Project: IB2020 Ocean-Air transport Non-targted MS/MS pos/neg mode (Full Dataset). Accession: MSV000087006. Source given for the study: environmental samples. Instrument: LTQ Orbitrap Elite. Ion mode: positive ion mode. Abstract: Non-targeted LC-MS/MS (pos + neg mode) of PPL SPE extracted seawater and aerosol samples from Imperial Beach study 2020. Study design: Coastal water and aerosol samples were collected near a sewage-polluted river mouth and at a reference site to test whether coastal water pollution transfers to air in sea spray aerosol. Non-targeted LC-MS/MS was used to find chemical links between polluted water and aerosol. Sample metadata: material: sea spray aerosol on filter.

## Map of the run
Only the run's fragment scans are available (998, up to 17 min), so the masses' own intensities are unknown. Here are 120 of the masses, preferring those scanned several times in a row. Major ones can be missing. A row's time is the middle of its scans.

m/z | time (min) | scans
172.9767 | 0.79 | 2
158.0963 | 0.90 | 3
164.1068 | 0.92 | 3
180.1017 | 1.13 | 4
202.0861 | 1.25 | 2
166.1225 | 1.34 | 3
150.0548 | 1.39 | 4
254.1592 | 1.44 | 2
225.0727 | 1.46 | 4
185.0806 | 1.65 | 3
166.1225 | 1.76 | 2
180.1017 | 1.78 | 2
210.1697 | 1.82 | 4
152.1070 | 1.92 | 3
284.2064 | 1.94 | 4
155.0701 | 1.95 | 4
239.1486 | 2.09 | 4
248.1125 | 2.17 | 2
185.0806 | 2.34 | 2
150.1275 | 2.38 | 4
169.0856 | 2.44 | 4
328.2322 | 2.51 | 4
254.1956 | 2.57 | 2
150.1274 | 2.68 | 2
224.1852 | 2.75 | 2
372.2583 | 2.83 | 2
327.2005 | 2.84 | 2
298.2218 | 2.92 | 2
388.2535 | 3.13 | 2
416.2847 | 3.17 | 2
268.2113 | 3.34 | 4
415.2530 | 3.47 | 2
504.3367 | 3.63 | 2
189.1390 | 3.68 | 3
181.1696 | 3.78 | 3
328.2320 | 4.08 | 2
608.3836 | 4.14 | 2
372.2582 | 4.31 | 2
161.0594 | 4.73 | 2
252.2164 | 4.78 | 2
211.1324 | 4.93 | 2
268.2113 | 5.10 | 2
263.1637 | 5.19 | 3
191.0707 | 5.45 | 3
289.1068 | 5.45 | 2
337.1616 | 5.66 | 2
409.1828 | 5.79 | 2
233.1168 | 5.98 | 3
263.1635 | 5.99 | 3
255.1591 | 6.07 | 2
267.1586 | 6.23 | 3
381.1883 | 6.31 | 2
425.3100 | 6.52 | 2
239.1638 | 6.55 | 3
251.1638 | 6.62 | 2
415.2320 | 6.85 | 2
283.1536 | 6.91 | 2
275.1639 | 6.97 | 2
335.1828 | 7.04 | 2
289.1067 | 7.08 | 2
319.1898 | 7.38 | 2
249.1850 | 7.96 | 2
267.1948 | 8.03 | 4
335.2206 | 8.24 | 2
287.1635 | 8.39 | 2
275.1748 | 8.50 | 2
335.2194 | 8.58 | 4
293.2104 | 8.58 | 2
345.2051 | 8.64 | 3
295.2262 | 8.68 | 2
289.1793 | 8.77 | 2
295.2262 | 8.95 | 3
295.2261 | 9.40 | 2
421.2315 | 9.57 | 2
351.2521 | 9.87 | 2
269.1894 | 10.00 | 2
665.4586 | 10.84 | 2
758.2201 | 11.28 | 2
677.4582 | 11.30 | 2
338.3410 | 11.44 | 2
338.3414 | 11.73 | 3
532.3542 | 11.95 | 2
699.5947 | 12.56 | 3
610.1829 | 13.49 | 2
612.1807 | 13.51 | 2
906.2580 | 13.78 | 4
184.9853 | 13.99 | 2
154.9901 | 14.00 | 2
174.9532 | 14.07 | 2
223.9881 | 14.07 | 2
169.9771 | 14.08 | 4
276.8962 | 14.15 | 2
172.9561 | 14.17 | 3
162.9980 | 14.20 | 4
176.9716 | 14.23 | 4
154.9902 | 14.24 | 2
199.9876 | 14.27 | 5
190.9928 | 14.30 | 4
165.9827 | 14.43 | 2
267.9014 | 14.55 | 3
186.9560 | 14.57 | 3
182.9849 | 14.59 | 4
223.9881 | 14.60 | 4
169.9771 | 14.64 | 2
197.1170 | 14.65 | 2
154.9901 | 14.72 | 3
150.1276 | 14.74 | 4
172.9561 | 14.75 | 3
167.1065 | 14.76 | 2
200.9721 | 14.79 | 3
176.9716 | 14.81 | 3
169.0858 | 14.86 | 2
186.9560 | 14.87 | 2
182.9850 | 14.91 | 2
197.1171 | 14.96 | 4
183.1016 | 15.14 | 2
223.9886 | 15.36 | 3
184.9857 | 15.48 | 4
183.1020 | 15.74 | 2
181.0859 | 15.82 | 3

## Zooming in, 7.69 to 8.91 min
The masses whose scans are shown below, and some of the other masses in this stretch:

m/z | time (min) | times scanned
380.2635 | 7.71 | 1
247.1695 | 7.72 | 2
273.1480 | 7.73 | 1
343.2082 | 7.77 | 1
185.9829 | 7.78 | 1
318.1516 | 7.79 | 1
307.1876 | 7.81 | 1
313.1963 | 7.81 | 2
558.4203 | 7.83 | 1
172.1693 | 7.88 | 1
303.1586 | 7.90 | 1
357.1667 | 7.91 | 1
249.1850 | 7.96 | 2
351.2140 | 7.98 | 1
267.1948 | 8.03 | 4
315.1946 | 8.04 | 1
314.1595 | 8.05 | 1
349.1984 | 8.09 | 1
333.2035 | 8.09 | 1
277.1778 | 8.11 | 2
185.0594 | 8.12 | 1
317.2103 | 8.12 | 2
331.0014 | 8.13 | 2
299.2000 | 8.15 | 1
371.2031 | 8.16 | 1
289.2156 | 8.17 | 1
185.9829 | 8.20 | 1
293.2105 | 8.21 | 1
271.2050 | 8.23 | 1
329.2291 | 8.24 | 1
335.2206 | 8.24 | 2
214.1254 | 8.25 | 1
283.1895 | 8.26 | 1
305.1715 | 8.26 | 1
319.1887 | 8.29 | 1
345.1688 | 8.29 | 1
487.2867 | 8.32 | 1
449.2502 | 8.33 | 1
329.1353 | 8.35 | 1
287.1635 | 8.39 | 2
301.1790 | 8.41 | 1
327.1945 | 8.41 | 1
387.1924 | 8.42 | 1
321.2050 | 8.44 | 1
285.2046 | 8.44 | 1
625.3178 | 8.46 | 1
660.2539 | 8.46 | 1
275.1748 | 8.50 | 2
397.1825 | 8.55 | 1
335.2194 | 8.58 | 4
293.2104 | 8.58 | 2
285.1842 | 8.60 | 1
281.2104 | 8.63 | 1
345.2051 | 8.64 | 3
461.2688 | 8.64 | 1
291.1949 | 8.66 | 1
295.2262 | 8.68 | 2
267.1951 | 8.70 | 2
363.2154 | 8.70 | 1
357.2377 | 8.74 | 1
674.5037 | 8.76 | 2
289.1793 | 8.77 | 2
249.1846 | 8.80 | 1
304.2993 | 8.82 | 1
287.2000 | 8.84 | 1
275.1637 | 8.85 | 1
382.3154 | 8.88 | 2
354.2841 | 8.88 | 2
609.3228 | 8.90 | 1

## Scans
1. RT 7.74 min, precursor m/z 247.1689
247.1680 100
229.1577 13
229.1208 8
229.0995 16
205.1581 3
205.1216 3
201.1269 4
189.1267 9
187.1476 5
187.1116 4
Ion formula C16H23O2+; adduct and structure open. (p = 0.99).
Peaks: 187.1116: C13H15O+ (C3H8O lost); 187.1476: C14H19+ (C2H4O2 lost); 189.1267: C13H17O+ (C3H6O lost); 201.1269: C14H17O+ (C2H6O lost); 205.1216: C13H17O2+ (C3H6 lost); 205.1581: C14H21O+ (C2H2O lost); 229.1577: C16H21O+ (H2O lost); 247.1680: precursor

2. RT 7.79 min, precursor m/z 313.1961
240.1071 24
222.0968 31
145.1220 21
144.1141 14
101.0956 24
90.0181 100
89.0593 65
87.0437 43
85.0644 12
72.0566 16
C12H29N2O7+; most likely C12H25NO7 as [M+NH4]+. No structure assigned. (p = 0.87).
Peaks: 85.0644: C5H9O+; 87.0437: C4H7O2+; 89.0593: C4H9O2+; 90.0181: C2H4NO3+; 101.0956: C6H13O+; 145.1220: C8H17O2+ (C4H12N2O5 lost); 240.1071: C8H18NO7+ (C4H11N lost)
Ranked candidates for C12H25NO7 [M+NH4]+: 0.22 CCCCOCCOCCOCCOCCO[N+](=O)[O-] (in silico); 0.78 not listed

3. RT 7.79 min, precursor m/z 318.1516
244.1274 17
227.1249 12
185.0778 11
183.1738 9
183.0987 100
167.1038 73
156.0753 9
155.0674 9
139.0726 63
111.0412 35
Elutes with scan 2, and the two masses fit one molecule, C12H25NO7, as [M+NH4]+ there and [M+Na]+ here. The ion is then C12H25NNaO7+.
Peaks: 111.0412: C4H8NaO2+; 139.0726: C6H12NaO2+ (C6H13NO5 lost); 155.0674: C6H12NaO3+ (C6H13NO4 lost); 167.1038: C8H16NaO2+ (C4H9NO5 lost); 183.0987: C8H16NaO3+ (C4H9NO4 lost); 185.0778: C7H14NaO4+ (C5H11NO3 lost); 227.1249: C10H20NaO4+ (C2H5NO3 lost)

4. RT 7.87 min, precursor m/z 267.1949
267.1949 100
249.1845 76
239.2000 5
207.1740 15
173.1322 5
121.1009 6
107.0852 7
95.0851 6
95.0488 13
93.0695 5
Ion formula C16H27O3+; adduct and structure open. (p = 1.00).
Peaks: 93.0695: C7H9+ (C9H18O3 lost); 95.0488: C6H7O+ (C10H20O2 lost); 95.0851: C7H11+ (C9H16O3 lost); 107.0852: C8H11+ (C8H16O3 lost); 121.1009: C9H13+ (C7H14O3 lost); 173.1322: C13H17+; 207.1740: C14H23O+ (C2H4O2 lost); 239.2000: C15H27O2+ (CO lost); 249.1845: C16H25O2+ (H2O lost); 267.1949: precursor

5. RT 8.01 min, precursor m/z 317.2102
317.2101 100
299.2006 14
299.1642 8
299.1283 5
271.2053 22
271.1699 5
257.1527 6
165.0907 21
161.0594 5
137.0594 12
C20H29O3+; most likely C20H28O3 as [M+H]+. No structure assigned. (p = 0.79).
Peaks: 137.0594: C8H9O2+ (C12H20O lost); 161.0594: C10H9O2+ (C10H20O lost); 165.0907: C10H13O2+ (C10H16O lost); 257.1527: C17H21O2+ (C3H8O lost); 271.2053: C19H27O+ (CH2O2 lost); 317.2101: precursor

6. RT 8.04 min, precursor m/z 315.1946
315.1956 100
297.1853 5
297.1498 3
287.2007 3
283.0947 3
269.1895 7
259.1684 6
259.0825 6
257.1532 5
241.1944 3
Ion formula C20H27O3+; adduct and structure open. (p = 0.99).
Peaks: 241.1944: C18H25+ (C2H2O3 lost); 257.1532: C17H21O2+ (C3H6O lost); 259.1684: C17H23O2+ (C3H4O lost); 269.1895: C19H25O+ (CH2O2 lost); 315.1956: precursor

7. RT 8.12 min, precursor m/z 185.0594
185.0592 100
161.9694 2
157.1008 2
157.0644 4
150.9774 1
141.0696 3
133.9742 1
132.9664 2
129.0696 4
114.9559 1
Ion formula C12H9O2+; adduct and structure open. (p = 1.00).
Peaks: 129.0696: C10H9+ (C2O2 lost); 141.0696: C11H9+ (CO2 lost); 157.0644: C11H9O+ (CO lost); 185.0592: precursor

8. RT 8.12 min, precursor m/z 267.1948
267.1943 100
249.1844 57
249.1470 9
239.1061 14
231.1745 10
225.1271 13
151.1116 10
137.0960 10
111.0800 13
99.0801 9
C16H27O3+; most likely C16H26O3 as [M+H]+. No structure assigned. (p = 0.93).
Peaks: 99.0801: C6H11O+ (C10H16O2 lost); 111.0800: C7H11O+ (C9H16O2 lost); 137.0960: C9H13O+ (C7H14O2 lost); 151.1116: C10H15O+ (C6H12O2 lost); 231.1745: C16H23O+ (2 H2O lost); 249.1844: C16H25O2+ (H2O lost); 267.1943: precursor
Ranked candidates for C16H26O3 [M+H]+: 0.08 9-(5-propylfuran-2-yl)nonanoic acid, CCCc1ccc(CCCCCCCCC(=O)O)o1; 0.05 3,4-Dimethyl-5-propyl-2-furanheptanoic acid, CCCc1oc(CCCCCCC(=O)O)c(C)c1C; 0.87 not listed

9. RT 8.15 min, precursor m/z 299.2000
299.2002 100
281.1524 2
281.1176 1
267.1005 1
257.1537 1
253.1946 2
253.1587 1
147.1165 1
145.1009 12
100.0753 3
Ion formula C20H27O2+; adduct and structure open. (p = 0.99).
Peaks: 145.1009: C11H13+ (C9H14O2 lost); 147.1165: C11H15+ (C9H12O2 lost); 253.1587: C18H21O+ (C2H6O lost); 253.1946: C19H25+ (CH2O2 lost); 257.1537: C17H21O2+ (C3H6 lost); 299.2002: precursor
Ranked candidates: 0.08 CC(C)(O)c1ccc2c(c1)CCC1C(C)(C(=O)O)CCCC21C as [M+H-H2O]+; 0.03 C=CCc1ccc2c(c1)CCC1C(C)(C(=O)O)CCCC21C as [M+H]+; 0.89 not listed

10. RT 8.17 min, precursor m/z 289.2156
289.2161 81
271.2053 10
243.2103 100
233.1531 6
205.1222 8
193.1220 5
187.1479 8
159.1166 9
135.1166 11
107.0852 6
Ion formula C19H29O2+; adduct and structure open. (p = 1.00).
Peaks: 107.0852: C8H11+ (C11H18O2 lost); 135.1166: C10H15+ (C9H14O2 lost); 159.1166: C12H15+ (C7H14O2 lost); 187.1479: C14H19+ (C5H10O2 lost); 193.1220: C12H17O2+ (C7H12 lost); 205.1222: C13H17O2+ (C6H12 lost); 233.1531: C15H21O2+ (C4H8 lost); 243.2103: C18H27+ (CH2O2 lost); 271.2053: C19H27O+ (H2O lost); 289.2161: precursor

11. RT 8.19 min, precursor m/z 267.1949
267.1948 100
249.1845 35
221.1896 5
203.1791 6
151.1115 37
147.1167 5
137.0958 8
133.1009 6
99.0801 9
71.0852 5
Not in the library, but it fragments like 1-methyl-4-(6-methylhept-5-en-2-yl)-2,3-dioxabicyclo[2.2.2]oct-5-ene (CC(C)=CCCC(C)C12C=CC(C)(CC1)OO2) offset by +30.0106 = +CH2O. Formula C16H26O3, [M+H]+. Treat the relationship as a lead only.
Peaks: 99.0801: C6H11O+ (C10H16O2 lost); 133.1009: C10H13+ (C6H14O3 lost); 137.0958: C9H13O+ (C7H14O2 lost); 147.1167: C11H15+ (C5H12O3 lost); 151.1115: C10H15O+ (C6H12O2 lost); 203.1791: C15H23+ (CH2O2 + H2O lost); 221.1896: C15H25O+ (CH2O2 lost); 249.1845: C16H25O2+ (H2O lost); 267.1948: precursor

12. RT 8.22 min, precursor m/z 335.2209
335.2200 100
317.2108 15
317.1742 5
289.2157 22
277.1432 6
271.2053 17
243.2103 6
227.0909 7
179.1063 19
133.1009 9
Ion formula C20H31O4+; adduct and structure open. (p = 1.00).
Peaks: 133.1009: C10H13+; 179.1063: C11H15O2+ (C9H16O2 lost); 243.2103: C18H27+ (C2H4O4 lost); 271.2053: C19H27O+ (CH2O2 + H2O lost); 277.1432: C16H21O4+ (C4H10 lost); 289.2157: C19H29O2+ (CH2O2 lost); 317.2108: C20H29O3+ (H2O lost); 335.2200: precursor

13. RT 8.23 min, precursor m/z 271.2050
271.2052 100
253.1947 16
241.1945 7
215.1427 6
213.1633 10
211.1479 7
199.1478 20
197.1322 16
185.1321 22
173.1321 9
Ion formula C19H27O+; adduct and structure open. (p = 1.00).
Peaks: 173.1321: C13H17+ (C6H10O lost); 185.1321: C14H17+ (C5H10O lost); 197.1322: C15H17+ (C4H10O lost); 199.1478: C15H19+ (C4H8O lost); 211.1479: C16H19+ (C3H8O lost); 213.1633: C16H21+ (C3H6O lost); 215.1427: C15H19O+ (C4H8 lost); 241.1945: C18H25+ (CH2O lost); 253.1947: C19H25+ (H2O lost); 271.2052: precursor

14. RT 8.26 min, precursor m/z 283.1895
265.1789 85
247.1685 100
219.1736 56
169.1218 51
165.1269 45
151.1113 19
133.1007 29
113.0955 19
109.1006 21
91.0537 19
Ion formula C16H27O4+; adduct and structure open. (p = 0.98).
Peaks: 91.0537: C7H7+ (C9H20O4 lost); 109.1006: C8H13+ (C8H14O4 lost); 113.0955: C7H13O+ (C9H14O3 lost); 133.1007: C10H13+ (C6H14O4 lost); 151.1113: C10H15O+ (C6H12O3 lost); 165.1269: C11H17O+ (C5H10O3 lost); 169.1218: C10H17O2+ (C6H10O2 lost); 219.1736: C15H23O+ (CH2O2 + H2O lost); 247.1685: C16H23O2+ (2 H2O lost); 265.1789: C16H25O3+ (H2O lost)

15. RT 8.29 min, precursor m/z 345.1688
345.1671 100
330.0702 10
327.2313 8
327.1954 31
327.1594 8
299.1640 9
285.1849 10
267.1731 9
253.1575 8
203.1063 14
Ion formula C20H25O5+; adduct and structure open. (p = 0.98).
Peaks: 203.1063: C13H15O2+ (C7H10O3 lost); 253.1575: C18H21O+ (C2H4O4 lost); 267.1731: C19H23O+ (CH2O4 lost); 299.1640: C19H23O3+ (CH2O2 lost); 345.1671: precursor

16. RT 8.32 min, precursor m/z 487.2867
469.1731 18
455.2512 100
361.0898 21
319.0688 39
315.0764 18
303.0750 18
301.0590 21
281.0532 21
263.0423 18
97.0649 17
Low-mass fragments fit 97.0649 C6H9O+.

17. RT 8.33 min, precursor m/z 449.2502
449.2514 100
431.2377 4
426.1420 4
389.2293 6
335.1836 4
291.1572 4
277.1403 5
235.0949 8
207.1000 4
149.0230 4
Ion formula probably C23H38NaO7+. (p = 0.61).
Peaks: 149.0230: C8H5O3+; 207.1000: C12H15O3+; 235.0949: C13H15O4+; 277.1403: C14H22NaO4+ (C9H16O3 lost); 291.1572: C17H23O4+; 335.1836: C19H27O5+; 389.2293: C21H34NaO5+ (C2H4O2 lost); 431.2377: C23H36NaO6+ (H2O lost); 449.2514: precursor

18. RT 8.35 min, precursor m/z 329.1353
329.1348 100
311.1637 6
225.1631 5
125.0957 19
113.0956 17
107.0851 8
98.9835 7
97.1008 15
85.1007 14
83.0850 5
Candidate ion formulas, none certain: C12H26O8P+ 0.36. Low-mass fragments fit 125.0957 C8H13O+, 113.0956 C7H13O+, 107.0851 C8H11+, 97.1008 C7H13+, 85.1007 C6H13+, 83.0850 C6H11+.

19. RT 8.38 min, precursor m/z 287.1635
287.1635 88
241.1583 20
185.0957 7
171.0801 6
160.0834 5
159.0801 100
Ion formula C18H23O3+; adduct and structure open. (p = 1.00). Likely class: Prenol lipids.
Peaks: 159.0801: C11H11O+ (C7H12O2 lost); 171.0801: C12H11O+ (C6H12O2 lost); 185.0957: C13H13O+ (C5H10O2 lost); 241.1583: C17H21O+ (CH2O2 lost); 287.1635: precursor

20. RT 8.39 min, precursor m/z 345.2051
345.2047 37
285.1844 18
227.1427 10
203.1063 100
C21H29O4+; most likely C21H28O4 as [M+H]+. No structure assigned. (p = 0.99).
Peaks: 203.1063: C13H15O2+ (C8H14O2 lost); 227.1427: C16H19O+ (C5H10O3 lost); 285.1844: C19H25O2+ (C2H4O2 lost); 345.2047: precursor
Ranked candidates for C21H28O4 [M+H]+: 0.38 Methyl 15-hydroxy-7-oxodehydroabietate, COC(=O)C1(C)CCCC2(C)c3ccc(C(C)(C)O)cc3C(=O)CC12; 0.27 COC(=O)C1(C)CCCC2(C)c3cc(OC)c(C(C)=O)cc3CCC12; 0.05 COC(=O)C1(C)CCCC2(C)c3cc(O)c(C(C)C)cc3C(=O)CC12; 0.30 not listed

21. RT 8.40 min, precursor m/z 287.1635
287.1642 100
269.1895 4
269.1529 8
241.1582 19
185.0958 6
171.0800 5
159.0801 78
Level 3: related to the [M+H]+ ion of 1,4a-dimethyl-9-oxo-7-propan-2-yl-3,4,10,10a-tetrahydro-2H-phenanthrene-1-carboxylic acid, CC(C)c1ccc2c(c1)C(=O)CC1C(C)(C(=O)O)CCCC21C, with -C2H4 (-28.0313 Da). Likely C18H22O3, observed as [M+H]+. The scaffold is a hypothesis.
Peaks: 159.0801: C11H11O+ (C7H12O2 lost); 171.0800: C12H11O+ (C6H12O2 lost); 185.0958: C13H13O+ (C5H10O2 lost); 241.1582: C17H21O+ (CH2O2 lost); 287.1642: precursor

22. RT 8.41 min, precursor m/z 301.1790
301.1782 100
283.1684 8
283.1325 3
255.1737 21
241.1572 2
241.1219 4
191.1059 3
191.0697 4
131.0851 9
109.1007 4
Ion formula C19H25O3+; adduct and structure open. (p = 1.00).
Peaks: 109.1007: C8H13+ (C11H12O3 lost); 131.0851: C10H11+ (C9H14O3 lost); 191.0697: C11H11O3+ (C8H14 lost); 191.1059: C12H15O2+ (C7H10O lost); 241.1219: C16H17O2+ (C3H8O lost); 241.1572: C17H21O+ (C2H4O2 lost); 255.1737: C18H23O+ (CH2O2 lost); 283.1684: C19H23O2+ (H2O lost); 301.1782: precursor

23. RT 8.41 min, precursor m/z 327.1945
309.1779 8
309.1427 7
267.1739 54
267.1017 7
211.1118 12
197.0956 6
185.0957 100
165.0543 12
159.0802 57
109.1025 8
Candidate ion formulas, none certain: C21H27O3+ 0.91. Under C21H27O3+: fragments: 267.1739 C19H23O+, 211.1118 C15H15O+, 197.0956 C14H13O+, 185.0957 C13H13O+, 165.0543 C9H9O3+, 159.0802 C11H11O+. Losses from the precursor: C2H4O2 to 267.1739.

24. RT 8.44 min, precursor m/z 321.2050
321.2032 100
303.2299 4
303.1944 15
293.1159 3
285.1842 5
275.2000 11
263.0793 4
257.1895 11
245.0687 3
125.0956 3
C19H29O4+; most likely C19H28O4 as [M+H]+. No structure assigned. (p = 0.76).
Peaks: 125.0956: C8H13O+ (C11H16O3 lost); 257.1895: C18H25O+ (CH2O2 + H2O lost); 275.2000: C18H27O2+ (CH2O2 lost); 285.1842: C19H25O2+ (2 H2O lost); 303.1944: C19H27O3+ (H2O lost); 321.2032: precursor

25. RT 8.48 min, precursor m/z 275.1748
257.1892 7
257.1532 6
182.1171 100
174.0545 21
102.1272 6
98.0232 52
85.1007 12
C16H23N2O2+; most likely C16H22N2O2 as [M+H]+. No structure assigned. (p = 0.97). Likely class: Benzene and substituted derivatives.
Peaks: 85.1007: C6H13+ (C10H10N2O2 lost); 98.0232: C4H4NO2+ (C12H19N lost); 102.1272: C6H16N+ (C10H7NO2 lost); 174.0545: C10H8NO2+ (C6H15N lost); 182.1171: C10H16NO2+ (C6H7N lost)

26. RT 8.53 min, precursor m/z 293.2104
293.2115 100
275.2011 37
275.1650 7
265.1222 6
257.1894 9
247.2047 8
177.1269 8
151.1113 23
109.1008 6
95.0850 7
Ion formula C18H29O3+; adduct and structure open. (p = 1.00).
Peaks: 95.0850: C7H11+ (C11H18O3 lost); 109.1008: C8H13+ (C10H16O3 lost); 151.1113: C10H15O+ (C8H14O2 lost); 177.1269: C12H17O+ (C6H12O2 lost); 247.2047: C17H27O+ (CH2O2 lost); 257.1894: C18H25O+ (2 H2O lost); 293.2115: precursor

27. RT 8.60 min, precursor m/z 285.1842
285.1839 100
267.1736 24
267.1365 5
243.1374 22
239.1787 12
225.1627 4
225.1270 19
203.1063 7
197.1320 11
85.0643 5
Ion formula C19H25O2+; adduct and structure open. (p = 1.00).
Peaks: 85.0643: C5H9O+; 197.1320: C15H17+ (C4H8O2 lost); 203.1063: C13H15O2+ (C6H10 lost); 225.1270: C16H17O+ (C3H8O lost); 225.1627: C17H21+ (C2H4O2 lost); 239.1787: C18H23+ (CH2O2 lost); 243.1374: C16H19O2+ (C3H6 lost); 267.1736: C19H23O+ (H2O lost); 285.1839: precursor

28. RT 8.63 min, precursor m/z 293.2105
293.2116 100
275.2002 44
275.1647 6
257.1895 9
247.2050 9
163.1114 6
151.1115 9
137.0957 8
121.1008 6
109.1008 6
Ion formula C18H29O3+; adduct and structure open. (p = 1.00).
Peaks: 109.1008: C8H13+ (C10H16O3 lost); 121.1008: C9H13+ (C9H16O3 lost); 137.0957: C9H13O+ (C9H16O2 lost); 151.1115: C10H15O+ (C8H14O2 lost); 163.1114: C11H15O+ (C7H14O2 lost); 247.2050: C17H27O+ (CH2O2 lost); 257.1895: C18H25O+ (2 H2O lost); 275.2002: C18H27O2+ (H2O lost); 293.2116: precursor

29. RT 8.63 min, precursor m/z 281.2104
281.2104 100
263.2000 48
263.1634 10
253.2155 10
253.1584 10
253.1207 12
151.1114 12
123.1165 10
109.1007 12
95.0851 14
Ion formula C17H29O3+; adduct and structure open. (p = 0.99).
Peaks: 95.0851: C7H11+ (C10H18O3 lost); 109.1007: C8H13+ (C9H16O3 lost); 123.1165: C9H15+ (C8H14O3 lost); 151.1114: C10H15O+ (C7H14O2 lost); 253.2155: C16H29O2+ (CO lost); 263.2000: C17H27O2+ (H2O lost); 281.2104: precursor

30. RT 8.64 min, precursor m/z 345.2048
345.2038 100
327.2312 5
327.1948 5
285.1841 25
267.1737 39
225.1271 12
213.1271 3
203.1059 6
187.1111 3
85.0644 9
Ion formula C21H29O4+; adduct and structure open. (p = 1.00).
Peaks: 85.0644: C5H9O+; 187.1111: C13H15O+ (C8H14O3 lost); 203.1059: C13H15O2+ (C8H14O2 lost); 213.1271: C15H17O+ (C6H12O3 lost); 225.1271: C16H17O+ (C5H12O3 lost); 267.1737: C19H23O+ (C2H6O3 lost); 285.1841: C19H25O2+ (C2H4O2 lost); 327.1948: C21H27O3+ (H2O lost); 345.2038: precursor

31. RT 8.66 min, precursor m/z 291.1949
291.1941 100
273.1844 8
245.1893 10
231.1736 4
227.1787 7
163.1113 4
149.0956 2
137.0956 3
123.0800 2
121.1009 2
C18H27O3+; most likely C18H26O3 as [M+H]+. No structure assigned. (p = 0.82).
Peaks: 121.1009: C9H13+ (C9H14O3 lost); 123.0800: C8H11O+ (C10H16O2 lost); 137.0956: C9H13O+ (C9H14O2 lost); 149.0956: C10H13O+ (C8H14O2 lost); 163.1113: C11H15O+ (C7H12O2 lost); 227.1787: C17H23+ (CH2O2 + H2O lost); 231.1736: C16H23O+ (C2H4O2 lost); 245.1893: C17H25O+ (CH2O2 lost); 273.1844: C18H25O2+ (H2O lost); 291.1941: precursor
Ranked candidates for C18H26O3 [M+H]+: 0.12 15,16-bisnor-13-oxo-8(17),11Elabdadien-19-oic acid, C=C1CCC2C(C)(C(=O)O)CCCC2(C)C1C=CC(C)=O; 0.88 not listed

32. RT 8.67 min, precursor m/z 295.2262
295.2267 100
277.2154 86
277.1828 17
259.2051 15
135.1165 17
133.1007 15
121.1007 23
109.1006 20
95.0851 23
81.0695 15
C18H31O3+; most likely C18H30O3 as [M+H]+. No structure assigned. (p = 0.82).
Peaks: 81.0695: C6H9+; 95.0851: C7H11+; 109.1006: C8H13+ (C10H18O3 lost); 121.1007: C9H13+ (C9H18O3 lost); 133.1007: C10H13+ (C8H18O3 lost); 135.1165: C10H15+ (C8H16O3 lost); 259.2051: C18H27O+ (2 H2O lost); 277.2154: C18H29O2+ (H2O lost); 295.2267: precursor
Ranked candidates for C18H30O3 [M+H]+: 0.08 13-(3-oxocyclopenten-1-yl)tridecanoic acid, O=C(O)CCCCCCCCCCCCC1=CC(=O)CC1; 0.04 CCCCCC1=C(CCCCCCCC(=O)O)CCC1=O (in silico); 0.04 8-((1R,5S)-2-oxo-5-pentylcyclopent-3-en-1-yl)octanoic acid, CCCCCC1C=CC(=O)C1CCCCCCCC(=O)O; 0.84 not listed

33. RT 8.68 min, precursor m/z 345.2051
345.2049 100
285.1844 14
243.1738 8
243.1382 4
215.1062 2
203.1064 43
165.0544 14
Ion formula C21H29O4+; adduct and structure open. (p = 1.00). Likely class: Prenol lipids.
Peaks: 165.0544: C9H9O3+ (C12H20O lost); 203.1064: C13H15O2+ (C8H14O2 lost); 215.1062: C14H15O2+ (C7H14O2 lost); 243.1738: C17H23O+ (C4H6O3 lost); 285.1844: C19H25O2+ (C2H4O2 lost); 345.2049: precursor

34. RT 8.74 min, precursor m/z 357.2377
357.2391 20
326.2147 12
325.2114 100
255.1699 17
Ion formula C18H33N2O5+; adduct and structure open. (p = 0.97).
Peaks: 255.1699: C13H23N2O3+ (C5H10O2 lost); 325.2114: C17H29N2O4+ (CH4O lost); 357.2391: precursor

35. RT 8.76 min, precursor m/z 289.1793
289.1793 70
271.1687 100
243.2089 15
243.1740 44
Ion formula C18H25O3+; adduct and structure open. (p = 1.00).
Peaks: 243.1740: C17H23O+ (CH2O2 lost); 271.1687: C18H23O2+ (H2O lost); 289.1793: precursor

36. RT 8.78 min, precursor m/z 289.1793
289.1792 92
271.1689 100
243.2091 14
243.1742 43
C18H25O3+; most likely C18H24O3 as [M+H]+. No structure assigned. (p = 0.92).
Peaks: 243.1742: C17H23O+ (CH2O2 lost); 271.1689: C18H23O2+ (H2O lost); 289.1792: precursor

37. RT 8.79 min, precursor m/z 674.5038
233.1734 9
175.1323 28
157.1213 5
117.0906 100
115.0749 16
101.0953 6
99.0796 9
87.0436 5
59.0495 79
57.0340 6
PPG (11), CC(O)COC(C)COC(C)COC(C)COC(C)COC(C)COC(C)COC(C)COC(C)COC(C)COC(C)CO; C33H68O12, [M+NH4]+. No standard was run. (p = 0.91). Likely class: Organooxygen compounds.
Peaks: 57.0340: C3H5O+; 59.0495: C3H7O+; 87.0436: C4H7O2+; 99.0796: C6H11O+; 101.0953: C6H13O+; 115.0749: C6H11O2+; 117.0906: C6H13O2+; 157.1213: C9H17O2+; 175.1323: C9H19O3+; 233.1734: C12H25O4+
Ranked candidates for C33H68O12 [M+NH4]+: 0.91 PPG (11), CC(O)COC(C)COC(C)COC(C)COC(C)COC(C)COC(C)COC(C)COC(C)COC(C)COC(C)CO; 0.09 not listed

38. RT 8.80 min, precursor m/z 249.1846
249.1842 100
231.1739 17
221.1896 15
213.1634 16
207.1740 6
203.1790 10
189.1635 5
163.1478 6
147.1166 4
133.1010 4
Ion formula C16H25O2+; adduct and structure open. (p = 1.00).
Peaks: 133.1010: C10H13+ (C6H12O2 lost); 147.1166: C11H15+ (C5H10O2 lost); 163.1478: C12H19+ (C4H6O2 lost); 189.1635: C14H21+ (C2H4O2 lost); 203.1790: C15H23+ (CH2O2 lost); 207.1740: C14H23O+ (C2H2O lost); 213.1634: C16H21+ (2 H2O lost); 221.1896: C15H25O+ (CO lost); 231.1739: C16H23O+ (H2O lost); 249.1842: precursor

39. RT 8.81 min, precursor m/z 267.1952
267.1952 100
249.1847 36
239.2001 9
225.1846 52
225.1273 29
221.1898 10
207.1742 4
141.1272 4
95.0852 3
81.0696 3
Ion formula C16H27O3+; adduct and structure open. (p = 0.97).
Peaks: 81.0696: C6H9+ (C10H18O3 lost); 95.0852: C7H11+ (C9H16O3 lost); 141.1272: C9H17O+ (C7H10O2 lost); 207.1742: C14H23O+ (C2H4O2 lost); 221.1898: C15H25O+ (CH2O2 lost); 225.1846: C14H25O2+ (C2H2O lost); 239.2001: C15H27O2+ (CO lost); 249.1847: C16H25O2+ (H2O lost); 267.1952: precursor

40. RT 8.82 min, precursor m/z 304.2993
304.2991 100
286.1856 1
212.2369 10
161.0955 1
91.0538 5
Ion formula C21H38N+; adduct and structure open. (p = 1.00). Likely class: Benzene and substituted derivatives.
Peaks: 91.0538: C7H7+; 212.2369: C14H30N+ (C7H8 lost); 304.2991: precursor

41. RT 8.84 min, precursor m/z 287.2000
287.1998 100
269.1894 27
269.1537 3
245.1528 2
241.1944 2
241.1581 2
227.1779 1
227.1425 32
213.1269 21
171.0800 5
C19H27O2+; most likely C19H26O2 as [M+H]+. No structure assigned. (p = 0.91).
Peaks: 171.0800: C12H11O+ (C7H16O lost); 213.1269: C15H17O+ (C4H10O lost); 227.1425: C16H19O+ (C3H8O lost); 227.1779: C17H23+ (C2H4O2 lost); 241.1581: C17H21O+ (C2H6O lost); 241.1944: C18H25+ (CH2O2 lost); 245.1528: C16H21O2+ (C3H6 lost); 269.1894: C19H25O+ (H2O lost); 287.1998: precursor
Ranked candidates for C19H26O2 [M+H]+: 0.40 19-Nor-4-hydroxyabieta-8,11,13-trien-7-one, CC(C)c1ccc2c(c1)C(=O)CC1C(C)(O)CCCC21C; 0.10 1,12-dihydroxy-20-norabieta-5(10),8,11,13-tetraene, CC(C)c1cc2c(cc1O)C1=C(CC2)C(C)(C)CCC1O; 0.06 COc1cc2c(cc1C(C)C)C=C1C(C)(O)CCCC12C; 0.44 not listed

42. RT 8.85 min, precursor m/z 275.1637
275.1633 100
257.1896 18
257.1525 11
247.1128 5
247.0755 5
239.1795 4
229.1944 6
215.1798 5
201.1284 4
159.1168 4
Ion formula probably C17H23O3+. (p = 0.82).
Peaks: 159.1168: C12H15+ (C5H8O3 lost); 257.1525: C17H21O2+ (H2O lost); 275.1633: precursor

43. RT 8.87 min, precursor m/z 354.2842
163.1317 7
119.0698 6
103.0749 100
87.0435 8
C17H40NO6+; most likely C17H36O6 as [M+NH4]+. No structure assigned. (p = 0.91). Likely class: Organooxygen compounds.
Peaks: 87.0435: C4H7O2+; 103.0749: C5H11O2+; 119.0698: C5H11O3+; 163.1317: C8H19O3+ (C9H21NO3 lost)
Ranked candidates for C17H36O6 [M+NH4]+: 0.42 CCCCOCCOCCOCOCCOCCOCCCC; 0.58 not listed

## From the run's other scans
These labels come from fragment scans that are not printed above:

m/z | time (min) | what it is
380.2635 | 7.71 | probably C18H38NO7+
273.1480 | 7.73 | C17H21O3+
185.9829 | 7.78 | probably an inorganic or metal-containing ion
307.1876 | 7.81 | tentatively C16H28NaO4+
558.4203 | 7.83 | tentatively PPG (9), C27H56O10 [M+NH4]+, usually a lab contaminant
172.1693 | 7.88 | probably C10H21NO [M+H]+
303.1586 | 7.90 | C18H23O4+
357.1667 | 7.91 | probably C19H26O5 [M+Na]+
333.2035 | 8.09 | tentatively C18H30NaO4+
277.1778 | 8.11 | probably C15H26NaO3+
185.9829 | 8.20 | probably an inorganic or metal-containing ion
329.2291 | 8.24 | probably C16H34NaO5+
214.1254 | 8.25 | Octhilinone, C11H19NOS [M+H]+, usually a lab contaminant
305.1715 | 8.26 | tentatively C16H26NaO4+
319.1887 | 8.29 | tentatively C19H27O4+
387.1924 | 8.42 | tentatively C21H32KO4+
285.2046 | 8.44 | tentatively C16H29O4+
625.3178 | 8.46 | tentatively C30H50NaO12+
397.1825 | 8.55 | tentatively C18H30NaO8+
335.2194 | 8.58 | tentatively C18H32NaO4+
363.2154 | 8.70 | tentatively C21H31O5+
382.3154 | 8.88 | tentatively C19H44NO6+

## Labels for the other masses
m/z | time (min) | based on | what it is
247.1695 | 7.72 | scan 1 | C16H23O2+
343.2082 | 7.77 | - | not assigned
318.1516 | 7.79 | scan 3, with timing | probably [M+Na]+ of the molecule that gives 313.1963 (C12H25NO7)
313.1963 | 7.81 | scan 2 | probably C12H25NO7 [M+NH4]+
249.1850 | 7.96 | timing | probably [M+H-H2O]+ of the molecule that gives 267.1948 (C16H26O3)
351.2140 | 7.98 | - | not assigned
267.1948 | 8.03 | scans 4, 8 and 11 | probably C16H26O3 [M+H]+
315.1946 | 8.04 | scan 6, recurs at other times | C20H27O3+ (perhaps background, or a peak's tail)
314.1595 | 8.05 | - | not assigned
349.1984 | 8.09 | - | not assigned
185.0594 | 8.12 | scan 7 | C12H9O2+
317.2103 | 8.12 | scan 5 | probably C20H28O3 [M+H]+
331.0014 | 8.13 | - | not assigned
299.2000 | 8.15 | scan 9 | C20H27O2+
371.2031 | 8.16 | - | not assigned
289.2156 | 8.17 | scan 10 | C19H29O2+
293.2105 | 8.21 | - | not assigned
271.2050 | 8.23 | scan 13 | C19H27O+
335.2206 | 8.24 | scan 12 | C20H31O4+
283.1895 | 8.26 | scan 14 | C16H27O4+
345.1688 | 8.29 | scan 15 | C20H25O5+
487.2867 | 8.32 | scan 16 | not assigned
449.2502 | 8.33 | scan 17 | tentatively C23H38NaO7+
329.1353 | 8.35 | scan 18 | not assigned
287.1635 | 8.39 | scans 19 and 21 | probably C18H22O3 [M+H]+
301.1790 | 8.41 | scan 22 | C19H25O3+
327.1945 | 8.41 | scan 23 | not assigned
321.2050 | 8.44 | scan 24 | probably C19H28O4 [M+H]+
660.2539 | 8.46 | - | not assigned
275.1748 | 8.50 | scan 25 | probably C16H22N2O2 [M+H]+
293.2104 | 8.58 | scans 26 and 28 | C18H29O3+
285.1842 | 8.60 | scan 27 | C19H25O2+
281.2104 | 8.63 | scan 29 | C17H29O3+
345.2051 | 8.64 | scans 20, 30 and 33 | probably C21H28O4 [M+H]+
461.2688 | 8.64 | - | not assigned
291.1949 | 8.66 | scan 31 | probably C18H26O3 [M+H]+
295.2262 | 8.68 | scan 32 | probably C18H30O3 [M+H]+
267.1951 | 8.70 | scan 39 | C16H27O3+
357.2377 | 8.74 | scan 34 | C18H33N2O5+
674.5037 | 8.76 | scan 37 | PPG (11), C33H68O12 [M+NH4]+, usually a lab contaminant
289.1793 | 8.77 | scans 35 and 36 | probably C18H24O3 [M+H]+
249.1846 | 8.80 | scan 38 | C16H25O2+
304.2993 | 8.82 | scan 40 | C21H38N+
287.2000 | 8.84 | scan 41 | probably C19H26O2 [M+H]+
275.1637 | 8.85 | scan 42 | tentatively C17H23O3+
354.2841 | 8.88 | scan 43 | probably C17H36O6 [M+NH4]+
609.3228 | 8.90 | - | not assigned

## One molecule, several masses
- At 7.81 min, 2 masses probably come from one molecule, C12H25NO7: 313.1963 [M+NH4]+ and 318.1516 [M+Na]+.
- At 8.03 min, 2 masses probably come from one molecule, C16H26O3: 267.1948 [M+H]+ and 249.1850 [M+H-H2O]+.